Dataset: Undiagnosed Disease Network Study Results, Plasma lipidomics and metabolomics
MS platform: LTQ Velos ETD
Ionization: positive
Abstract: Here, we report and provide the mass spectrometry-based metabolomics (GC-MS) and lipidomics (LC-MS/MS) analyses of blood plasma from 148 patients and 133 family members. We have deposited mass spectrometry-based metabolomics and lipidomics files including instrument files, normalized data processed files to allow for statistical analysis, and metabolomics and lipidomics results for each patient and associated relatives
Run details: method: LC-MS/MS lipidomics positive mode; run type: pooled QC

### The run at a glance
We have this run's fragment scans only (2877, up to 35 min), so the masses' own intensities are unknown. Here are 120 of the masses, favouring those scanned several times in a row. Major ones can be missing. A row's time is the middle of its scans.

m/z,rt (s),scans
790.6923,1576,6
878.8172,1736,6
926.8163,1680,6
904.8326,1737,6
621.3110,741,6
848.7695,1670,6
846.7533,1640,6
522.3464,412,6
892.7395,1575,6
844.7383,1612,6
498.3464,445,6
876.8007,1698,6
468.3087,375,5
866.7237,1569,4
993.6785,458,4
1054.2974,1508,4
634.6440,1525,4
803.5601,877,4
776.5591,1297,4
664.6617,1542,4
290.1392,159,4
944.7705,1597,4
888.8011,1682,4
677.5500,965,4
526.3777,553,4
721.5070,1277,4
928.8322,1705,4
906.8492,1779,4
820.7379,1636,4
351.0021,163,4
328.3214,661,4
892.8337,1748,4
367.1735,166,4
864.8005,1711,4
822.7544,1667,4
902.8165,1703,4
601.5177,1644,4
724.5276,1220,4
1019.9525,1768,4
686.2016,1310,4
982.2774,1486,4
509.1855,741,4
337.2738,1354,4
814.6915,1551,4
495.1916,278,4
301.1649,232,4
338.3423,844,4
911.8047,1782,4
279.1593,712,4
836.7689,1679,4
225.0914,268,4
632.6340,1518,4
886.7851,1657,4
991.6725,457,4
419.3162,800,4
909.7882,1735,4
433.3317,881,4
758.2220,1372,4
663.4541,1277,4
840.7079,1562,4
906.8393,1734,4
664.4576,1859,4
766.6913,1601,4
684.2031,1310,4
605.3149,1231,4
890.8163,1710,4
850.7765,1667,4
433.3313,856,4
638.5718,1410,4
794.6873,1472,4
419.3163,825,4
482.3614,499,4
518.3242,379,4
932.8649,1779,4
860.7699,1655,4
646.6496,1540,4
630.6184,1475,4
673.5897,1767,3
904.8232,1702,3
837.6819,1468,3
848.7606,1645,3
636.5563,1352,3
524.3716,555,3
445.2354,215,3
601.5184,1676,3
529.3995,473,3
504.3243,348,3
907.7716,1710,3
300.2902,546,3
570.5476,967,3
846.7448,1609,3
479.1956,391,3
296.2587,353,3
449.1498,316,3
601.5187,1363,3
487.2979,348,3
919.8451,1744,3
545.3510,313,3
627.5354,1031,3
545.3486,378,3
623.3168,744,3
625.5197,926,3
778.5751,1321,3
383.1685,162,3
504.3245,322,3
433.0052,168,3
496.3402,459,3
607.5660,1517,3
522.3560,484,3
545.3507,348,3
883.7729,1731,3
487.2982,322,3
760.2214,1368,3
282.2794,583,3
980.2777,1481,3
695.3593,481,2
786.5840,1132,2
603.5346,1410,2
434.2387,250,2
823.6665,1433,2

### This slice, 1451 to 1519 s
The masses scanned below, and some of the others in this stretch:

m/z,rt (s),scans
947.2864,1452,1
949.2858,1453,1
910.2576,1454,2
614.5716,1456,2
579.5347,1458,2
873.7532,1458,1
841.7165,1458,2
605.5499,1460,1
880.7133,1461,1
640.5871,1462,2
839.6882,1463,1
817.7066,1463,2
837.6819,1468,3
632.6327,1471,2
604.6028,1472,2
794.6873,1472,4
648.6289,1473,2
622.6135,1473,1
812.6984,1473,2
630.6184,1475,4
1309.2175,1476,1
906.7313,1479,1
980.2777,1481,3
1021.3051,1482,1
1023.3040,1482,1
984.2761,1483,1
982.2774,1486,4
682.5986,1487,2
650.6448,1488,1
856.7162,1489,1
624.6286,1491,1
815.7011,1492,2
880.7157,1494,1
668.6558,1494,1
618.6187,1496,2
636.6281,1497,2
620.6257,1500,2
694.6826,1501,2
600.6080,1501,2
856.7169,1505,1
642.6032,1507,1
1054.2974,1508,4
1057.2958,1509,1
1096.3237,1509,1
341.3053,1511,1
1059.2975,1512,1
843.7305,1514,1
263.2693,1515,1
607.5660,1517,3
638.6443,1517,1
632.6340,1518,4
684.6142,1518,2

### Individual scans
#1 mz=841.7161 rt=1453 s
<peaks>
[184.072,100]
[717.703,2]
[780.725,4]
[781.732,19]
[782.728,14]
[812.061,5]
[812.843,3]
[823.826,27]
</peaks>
Lipid: SM 44:2;O2 (C49H97N2O6P, [M+H]+). Sum composition; the individual chains are not resolved.

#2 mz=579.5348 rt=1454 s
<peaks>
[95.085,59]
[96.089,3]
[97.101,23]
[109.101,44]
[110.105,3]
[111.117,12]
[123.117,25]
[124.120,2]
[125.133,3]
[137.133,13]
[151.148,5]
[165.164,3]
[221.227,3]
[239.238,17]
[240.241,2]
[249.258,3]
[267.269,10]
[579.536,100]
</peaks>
Tentative composition C37H71O4+.
Fragment ions: 579.536 C37H71O4+ (precursor) | 267.269 C18H35O+ | 249.258 C18H33+ | 239.238 C16H31O+ | 221.227 C16H29+ | 165.164 C12H21+ | 151.148 C11H19+ | 137.133 C10H17+ | 125.133 C9H17+ | 123.117 C9H15+ | 111.117 C8H15+ | 109.101 C8H13+ | 97.101 C7H13+ | 95.085 C7H11+

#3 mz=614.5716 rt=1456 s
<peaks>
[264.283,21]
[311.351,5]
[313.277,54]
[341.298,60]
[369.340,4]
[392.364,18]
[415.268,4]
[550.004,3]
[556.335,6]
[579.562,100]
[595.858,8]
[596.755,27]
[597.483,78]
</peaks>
Tentative composition C37H76NO5+.

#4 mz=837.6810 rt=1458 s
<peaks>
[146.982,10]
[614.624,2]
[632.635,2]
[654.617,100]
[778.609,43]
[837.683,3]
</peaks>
Probably SM 42:1;O2, C47H95N2O6P, as [M+Na]+. Estimated probability 0.83.
Fragment ions: 837.683 C47H95N2NaO6P+ (precursor) | 778.609 C44H86NNaO6P+ | 146.982 C2H5NaO4P+

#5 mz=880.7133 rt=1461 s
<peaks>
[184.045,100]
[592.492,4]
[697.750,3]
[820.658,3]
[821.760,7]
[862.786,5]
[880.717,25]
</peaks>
Tentative composition C52H99NO7P+. This scan alone may not settle the call.

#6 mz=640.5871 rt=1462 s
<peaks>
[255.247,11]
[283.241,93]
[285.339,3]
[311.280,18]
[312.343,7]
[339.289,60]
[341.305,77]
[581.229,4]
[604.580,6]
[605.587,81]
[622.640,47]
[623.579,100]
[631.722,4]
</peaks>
Tentative composition C39H78NO5+. This scan alone may not settle the call.

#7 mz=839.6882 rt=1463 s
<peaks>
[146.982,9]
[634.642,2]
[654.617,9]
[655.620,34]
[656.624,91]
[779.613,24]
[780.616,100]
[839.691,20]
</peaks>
Tentative composition C47H95N2NaO6P+. The selected precursor is its M+2 isotope peak. Estimated probability 0.68.

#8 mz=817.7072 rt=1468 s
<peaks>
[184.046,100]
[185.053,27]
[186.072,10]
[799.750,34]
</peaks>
Tentative composition C47H96N2O6P+. The selected precursor is its M+2 isotope peak.

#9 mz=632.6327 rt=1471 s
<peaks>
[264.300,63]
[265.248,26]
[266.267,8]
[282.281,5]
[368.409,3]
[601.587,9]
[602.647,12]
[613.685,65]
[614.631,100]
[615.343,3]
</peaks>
Ion formula C42H82NO2+; adduct and structure open. This scan alone may not settle the call. Some main peaks are unassigned, so the spectrum may be mixed.

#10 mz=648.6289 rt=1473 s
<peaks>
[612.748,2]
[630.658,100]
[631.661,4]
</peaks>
Ion formula C42H82NO3+; adduct and structure open. This scan alone may not settle the call. Some main peaks are unassigned, so the spectrum may be mixed.

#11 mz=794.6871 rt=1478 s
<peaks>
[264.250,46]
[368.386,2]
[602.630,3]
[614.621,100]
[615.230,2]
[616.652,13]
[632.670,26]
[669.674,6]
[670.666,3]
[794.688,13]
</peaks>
Ion formula C48H92NO7+; adduct and structure open. This scan alone may not settle the call.

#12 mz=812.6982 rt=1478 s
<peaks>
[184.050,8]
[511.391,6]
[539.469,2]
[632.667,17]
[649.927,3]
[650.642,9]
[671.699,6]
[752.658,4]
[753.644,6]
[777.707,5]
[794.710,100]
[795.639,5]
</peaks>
Tentative composition C48H94NO8+. This scan alone may not settle the call. Some main peaks are unassigned, so the spectrum may be mixed.

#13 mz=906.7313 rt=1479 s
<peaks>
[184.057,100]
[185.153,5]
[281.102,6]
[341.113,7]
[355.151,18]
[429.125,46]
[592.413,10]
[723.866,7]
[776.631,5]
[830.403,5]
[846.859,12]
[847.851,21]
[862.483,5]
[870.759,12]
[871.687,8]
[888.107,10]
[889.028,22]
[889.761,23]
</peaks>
Tentative composition C54H101NO7P+. This scan alone may not settle the call.

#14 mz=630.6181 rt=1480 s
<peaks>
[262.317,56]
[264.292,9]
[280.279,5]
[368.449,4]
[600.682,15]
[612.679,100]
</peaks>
Ion formula C42H80NO2+; adduct and structure open. This scan alone may not settle the call. Some main peaks are unassigned, so the spectrum may be mixed.

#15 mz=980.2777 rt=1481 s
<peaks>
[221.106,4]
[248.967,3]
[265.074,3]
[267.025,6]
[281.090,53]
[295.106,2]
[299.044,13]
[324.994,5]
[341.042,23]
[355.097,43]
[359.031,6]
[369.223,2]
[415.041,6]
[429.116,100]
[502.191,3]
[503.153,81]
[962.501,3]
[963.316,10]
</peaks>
C45H51NNaO22+; most likely C45H51NO22 as [M+Na]+. No structure assigned. This scan alone may not settle the call. Estimated probability 0.87.
Fragment ions: 429.116 C20H22NaO9+ | 355.097 C23H15O4+ | 341.042 C19H10NaO5+ | 299.044 C15H9NO6+• | 281.090 C13H15NO6+•

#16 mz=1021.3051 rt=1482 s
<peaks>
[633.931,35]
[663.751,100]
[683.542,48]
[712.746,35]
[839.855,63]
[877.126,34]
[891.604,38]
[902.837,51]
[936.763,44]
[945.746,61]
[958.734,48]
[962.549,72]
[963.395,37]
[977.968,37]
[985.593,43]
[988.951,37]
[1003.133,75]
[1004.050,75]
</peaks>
Tentative composition C47H54N2NaO22+. This ion alone may not settle the call.

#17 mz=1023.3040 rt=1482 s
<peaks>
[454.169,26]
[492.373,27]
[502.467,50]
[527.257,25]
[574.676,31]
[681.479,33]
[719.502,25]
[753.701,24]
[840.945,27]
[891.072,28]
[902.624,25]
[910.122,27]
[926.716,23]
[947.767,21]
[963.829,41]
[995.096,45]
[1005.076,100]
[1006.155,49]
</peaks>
Tentative composition C45H55N2O25+. This ion alone may not settle the call. Some main peaks are unassigned, so the spectrum may be mixed.

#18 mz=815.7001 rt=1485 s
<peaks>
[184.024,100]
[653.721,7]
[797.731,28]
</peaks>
Ion formula C47H96N2O6P+; adduct and structure open. This scan alone may not settle the call.

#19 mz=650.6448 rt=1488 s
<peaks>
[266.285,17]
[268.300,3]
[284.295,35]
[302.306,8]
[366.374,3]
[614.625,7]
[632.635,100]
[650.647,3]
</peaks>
Tentatively the lipid Cer 42:1;O2 (C42H83NO3, [M+H]+). Estimated probability 0.67.
Fragment ions: 650.647 C42H84NO3+ (precursor) | 632.635 C42H82NO2+ | 614.625 C42H80NO+ | 302.306 C18H40NO2+ | 284.295 C18H38NO+ | 266.285 C18H36N+

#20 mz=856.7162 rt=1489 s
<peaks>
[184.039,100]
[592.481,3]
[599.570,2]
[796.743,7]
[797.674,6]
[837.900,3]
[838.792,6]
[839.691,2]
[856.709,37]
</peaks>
Tentatively the lipid PC O-42:2 (C50H98NO7P, [M+H]+). This scan alone may not settle the call. Estimated probability 0.68.
Fragment ions: 856.709 C50H99NO7P+ (precursor) | 184.039 C11H6NO2+

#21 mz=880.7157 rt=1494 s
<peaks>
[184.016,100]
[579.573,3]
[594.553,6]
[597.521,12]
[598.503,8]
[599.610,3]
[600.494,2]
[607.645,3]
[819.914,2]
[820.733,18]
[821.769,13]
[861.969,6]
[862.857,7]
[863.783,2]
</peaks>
Tentatively the lipid PC O-44:4 (C52H98NO7P, [M+H]+). Estimated probability 0.68.
Fragment ions: 184.016 C7H7NO3P+

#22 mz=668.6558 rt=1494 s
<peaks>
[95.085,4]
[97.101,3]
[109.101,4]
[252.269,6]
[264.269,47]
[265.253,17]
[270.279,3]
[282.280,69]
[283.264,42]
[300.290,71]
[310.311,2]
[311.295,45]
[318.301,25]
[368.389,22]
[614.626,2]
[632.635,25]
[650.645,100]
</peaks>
Probably Cer 42:0;O3, C42H85NO4, as [M+H]+. Estimated probability 0.75.
Fragment ions: 650.645 C42H84NO3+ | 632.635 C42H82NO2+ | 368.389 C24H50NO+ | 318.301 C18H40NO3+ | 311.295 C20H39O2+ | 300.290 C18H38NO2+ | 283.264 C18H35O2+ | 282.280 C18H36NO+ | 265.253 C18H33O+ | 264.269 C18H34N+ | 252.269 C17H34N+

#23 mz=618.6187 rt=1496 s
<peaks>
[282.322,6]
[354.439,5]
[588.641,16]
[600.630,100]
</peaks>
Ion formula C41H80NO2+; adduct and structure open. This scan alone may not settle the call. Some main peaks are unassigned, so the spectrum may be mixed.

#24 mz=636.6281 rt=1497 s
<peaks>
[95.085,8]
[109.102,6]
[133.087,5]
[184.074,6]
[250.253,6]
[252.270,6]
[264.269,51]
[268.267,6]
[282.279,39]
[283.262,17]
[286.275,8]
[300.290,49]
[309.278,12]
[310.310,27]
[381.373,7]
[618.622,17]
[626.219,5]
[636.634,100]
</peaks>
Fragments are those of a ceramide. Mass fits Cer 18:1;O2/23:0, C41H81NO3, as [M+H]+. Double-bond positions are not determined.
Fragment ions: 636.634 C41H82NO3+ (precursor) | 381.373 C25H49O2+ | 310.310 C20H40NO+ | 309.278 C20H37O2+ | 300.290 C18H38NO2+ | 286.275 C17H36NO2+ | 283.262 C18H35O2+ | 282.279 C18H36NO+ | 264.269 C18H34N+ | 252.270 C17H34N+ | 250.253 C17H32N+ | 109.102 C8H13+ | 95.085 C7H11+

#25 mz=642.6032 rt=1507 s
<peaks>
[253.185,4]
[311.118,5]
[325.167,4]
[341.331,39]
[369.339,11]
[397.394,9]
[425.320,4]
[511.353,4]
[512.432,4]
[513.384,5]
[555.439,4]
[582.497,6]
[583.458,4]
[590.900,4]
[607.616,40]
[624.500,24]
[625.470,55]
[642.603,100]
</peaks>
Tentative composition C39H80NO5+.

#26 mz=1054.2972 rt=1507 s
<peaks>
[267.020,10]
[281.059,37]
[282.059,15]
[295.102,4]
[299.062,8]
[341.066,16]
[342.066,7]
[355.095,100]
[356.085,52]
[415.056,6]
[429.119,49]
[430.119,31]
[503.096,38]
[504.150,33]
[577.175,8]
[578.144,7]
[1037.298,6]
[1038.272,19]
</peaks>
Reads as siloxane background ion. This scan alone may not settle the call. Estimated probability 0.93.

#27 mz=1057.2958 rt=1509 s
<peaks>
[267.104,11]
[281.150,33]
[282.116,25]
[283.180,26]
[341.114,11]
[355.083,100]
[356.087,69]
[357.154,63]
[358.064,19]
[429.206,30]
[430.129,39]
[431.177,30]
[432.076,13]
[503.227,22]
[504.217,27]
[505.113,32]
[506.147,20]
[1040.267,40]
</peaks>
Reads as siloxane background ion. This scan alone may not settle the call. Estimated probability 0.93.

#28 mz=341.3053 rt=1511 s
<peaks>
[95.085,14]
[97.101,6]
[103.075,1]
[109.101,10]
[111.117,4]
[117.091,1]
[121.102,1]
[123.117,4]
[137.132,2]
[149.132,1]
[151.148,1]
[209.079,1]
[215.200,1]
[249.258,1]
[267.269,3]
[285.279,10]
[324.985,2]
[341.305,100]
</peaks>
Ion formula C21H41O3+; adduct and structure open. Estimated probability 1.00. Likely class: Glycerolipids.
Fragment ions: 341.305 C21H41O3+ (precursor) | 285.279 C18H37O2+ | 267.269 C18H35O+ | 249.258 C18H33+ | 215.200 C13H27O2+ | 151.148 C11H19+ | 149.132 C11H17+ | 137.132 C10H17+ | 123.117 C9H15+ | 121.102 C9H13+ | 117.091 C6H13O2+ | 111.117 C8H15+ | 109.101 C8H13+ | 103.075 C5H11O2+ | 97.101 C7H13+ | 95.085 C7H11+

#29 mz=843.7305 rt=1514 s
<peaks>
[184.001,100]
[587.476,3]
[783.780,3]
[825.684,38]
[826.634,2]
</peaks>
Probably SM 44:1;O2, C49H99N2O6P, as [M+H]+. This scan alone may not settle the call. Estimated probability 0.82.
Fragment ions: 184.001 C3H7NO6P+

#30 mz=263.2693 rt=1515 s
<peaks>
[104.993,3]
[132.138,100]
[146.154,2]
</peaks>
Tentative composition C14H35N2O2+. Estimated probability 0.74.
Fragment ions: 132.138 C7H18NO+

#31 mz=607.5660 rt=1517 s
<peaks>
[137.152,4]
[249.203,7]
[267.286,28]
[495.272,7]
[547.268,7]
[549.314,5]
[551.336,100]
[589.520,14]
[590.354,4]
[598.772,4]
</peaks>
Ion formula C39H75O4+; adduct and structure open. This scan alone may not settle the call.

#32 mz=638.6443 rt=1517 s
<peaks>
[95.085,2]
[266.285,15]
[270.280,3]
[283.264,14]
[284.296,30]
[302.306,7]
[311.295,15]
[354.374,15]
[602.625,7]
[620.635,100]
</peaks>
Probably Cer 41:0;O2, C41H83NO3, as [M+H]+. Estimated probability 0.81.
Fragment ions: 620.635 C41H82NO2+ | 602.625 C41H80NO+ | 354.374 C23H48NO+ | 311.295 C20H39O2+ | 302.306 C18H40NO2+ | 284.296 C18H38NO+ | 283.264 C18H35O2+ | 266.285 C18H36N+

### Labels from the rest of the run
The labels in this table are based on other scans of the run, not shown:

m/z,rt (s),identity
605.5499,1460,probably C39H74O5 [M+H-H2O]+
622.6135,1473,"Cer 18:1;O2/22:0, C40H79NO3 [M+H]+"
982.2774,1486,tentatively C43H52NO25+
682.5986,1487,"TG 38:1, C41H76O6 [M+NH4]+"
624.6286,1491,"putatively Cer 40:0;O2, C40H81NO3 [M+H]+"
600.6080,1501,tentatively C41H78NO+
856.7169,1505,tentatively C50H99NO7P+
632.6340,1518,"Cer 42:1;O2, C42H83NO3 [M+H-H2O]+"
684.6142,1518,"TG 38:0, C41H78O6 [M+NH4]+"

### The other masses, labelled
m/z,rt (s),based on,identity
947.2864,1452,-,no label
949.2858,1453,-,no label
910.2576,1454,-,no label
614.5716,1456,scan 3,tentatively C37H76NO5+
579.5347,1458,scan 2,tentatively C37H71O4+
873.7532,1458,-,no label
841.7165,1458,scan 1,"SM 44:2;O2, C49H97N2O6P [M+H]+"
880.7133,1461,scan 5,tentatively C52H99NO7P+
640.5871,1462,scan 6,tentatively C39H78NO5+
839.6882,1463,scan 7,perhaps an isotope peak of C47H95N2NaO6P+
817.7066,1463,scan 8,perhaps an isotope peak of C47H96N2O6P+
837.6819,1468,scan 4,"likely SM 42:1;O2, C47H95N2O6P [M+Na]+"
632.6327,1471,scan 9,probably C42H82NO2+ (the spectrum may be mixed)
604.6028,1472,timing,probably [M+H-H2O]+ of the molecule that gives 622.6135 (Cer 18:1;O2/22:0)
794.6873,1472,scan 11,probably C48H92NO7+
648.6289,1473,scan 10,probably C42H82NO3+ (the spectrum may be mixed)
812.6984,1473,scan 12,tentatively C48H94NO8+ (the spectrum may be mixed)
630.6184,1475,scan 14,probably C42H80NO2+ (the spectrum may be mixed)
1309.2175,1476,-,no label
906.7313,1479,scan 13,tentatively C54H101NO7P+
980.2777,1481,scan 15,probably C45H51NO22 [M+Na]+
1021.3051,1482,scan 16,tentatively C47H54N2NaO22+
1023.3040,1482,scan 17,tentatively C45H55N2O25+ (the spectrum may be mixed)
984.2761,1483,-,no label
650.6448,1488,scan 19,"tentatively Cer 42:1;O2, C42H83NO3 [M+H]+"
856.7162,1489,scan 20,"tentatively PC O-42:2, C50H98NO7P [M+H]+"
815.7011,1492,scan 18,probably C47H96N2O6P+
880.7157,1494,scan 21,"tentatively PC O-44:4, C52H98NO7P [M+H]+"
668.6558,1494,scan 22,"likely Cer 42:0;O3, C42H85NO4 [M+H]+"
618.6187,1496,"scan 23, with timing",probably [M+H-H2O]+ of the molecule that gives 636.6281 (Cer 18:1;O2/23:0)
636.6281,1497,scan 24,"Cer 18:1;O2/23:0, C41H81NO3 [M+H]+"
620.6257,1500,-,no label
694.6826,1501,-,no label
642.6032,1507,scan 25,tentatively C39H80NO5+
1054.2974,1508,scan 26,probably a siloxane background ion
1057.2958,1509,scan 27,probably a siloxane background ion
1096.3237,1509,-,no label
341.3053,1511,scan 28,C21H41O3+
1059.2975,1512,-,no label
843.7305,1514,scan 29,"likely SM 44:1;O2, C49H99N2O6P [M+H]+"
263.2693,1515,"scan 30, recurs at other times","tentatively C14H35N2O2+ (perhaps background, or a peak's tail)"
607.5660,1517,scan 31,probably C39H75O4+
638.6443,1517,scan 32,"likely Cer 41:0;O2, C41H83NO3 [M+H]+"

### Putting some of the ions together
- At 1473 s, 2 masses probably come from one molecule, Cer 18:1;O2/22:0 (C40H79NO3): 622.6135 [M+H]+ and 604.6028 [M+H-H2O]+.
- At 1497 s, 2 masses probably come from one molecule, Cer 18:1;O2/23:0 (C41H81NO3): 636.6281 [M+H]+ and 618.6187 [M+H-H2O]+.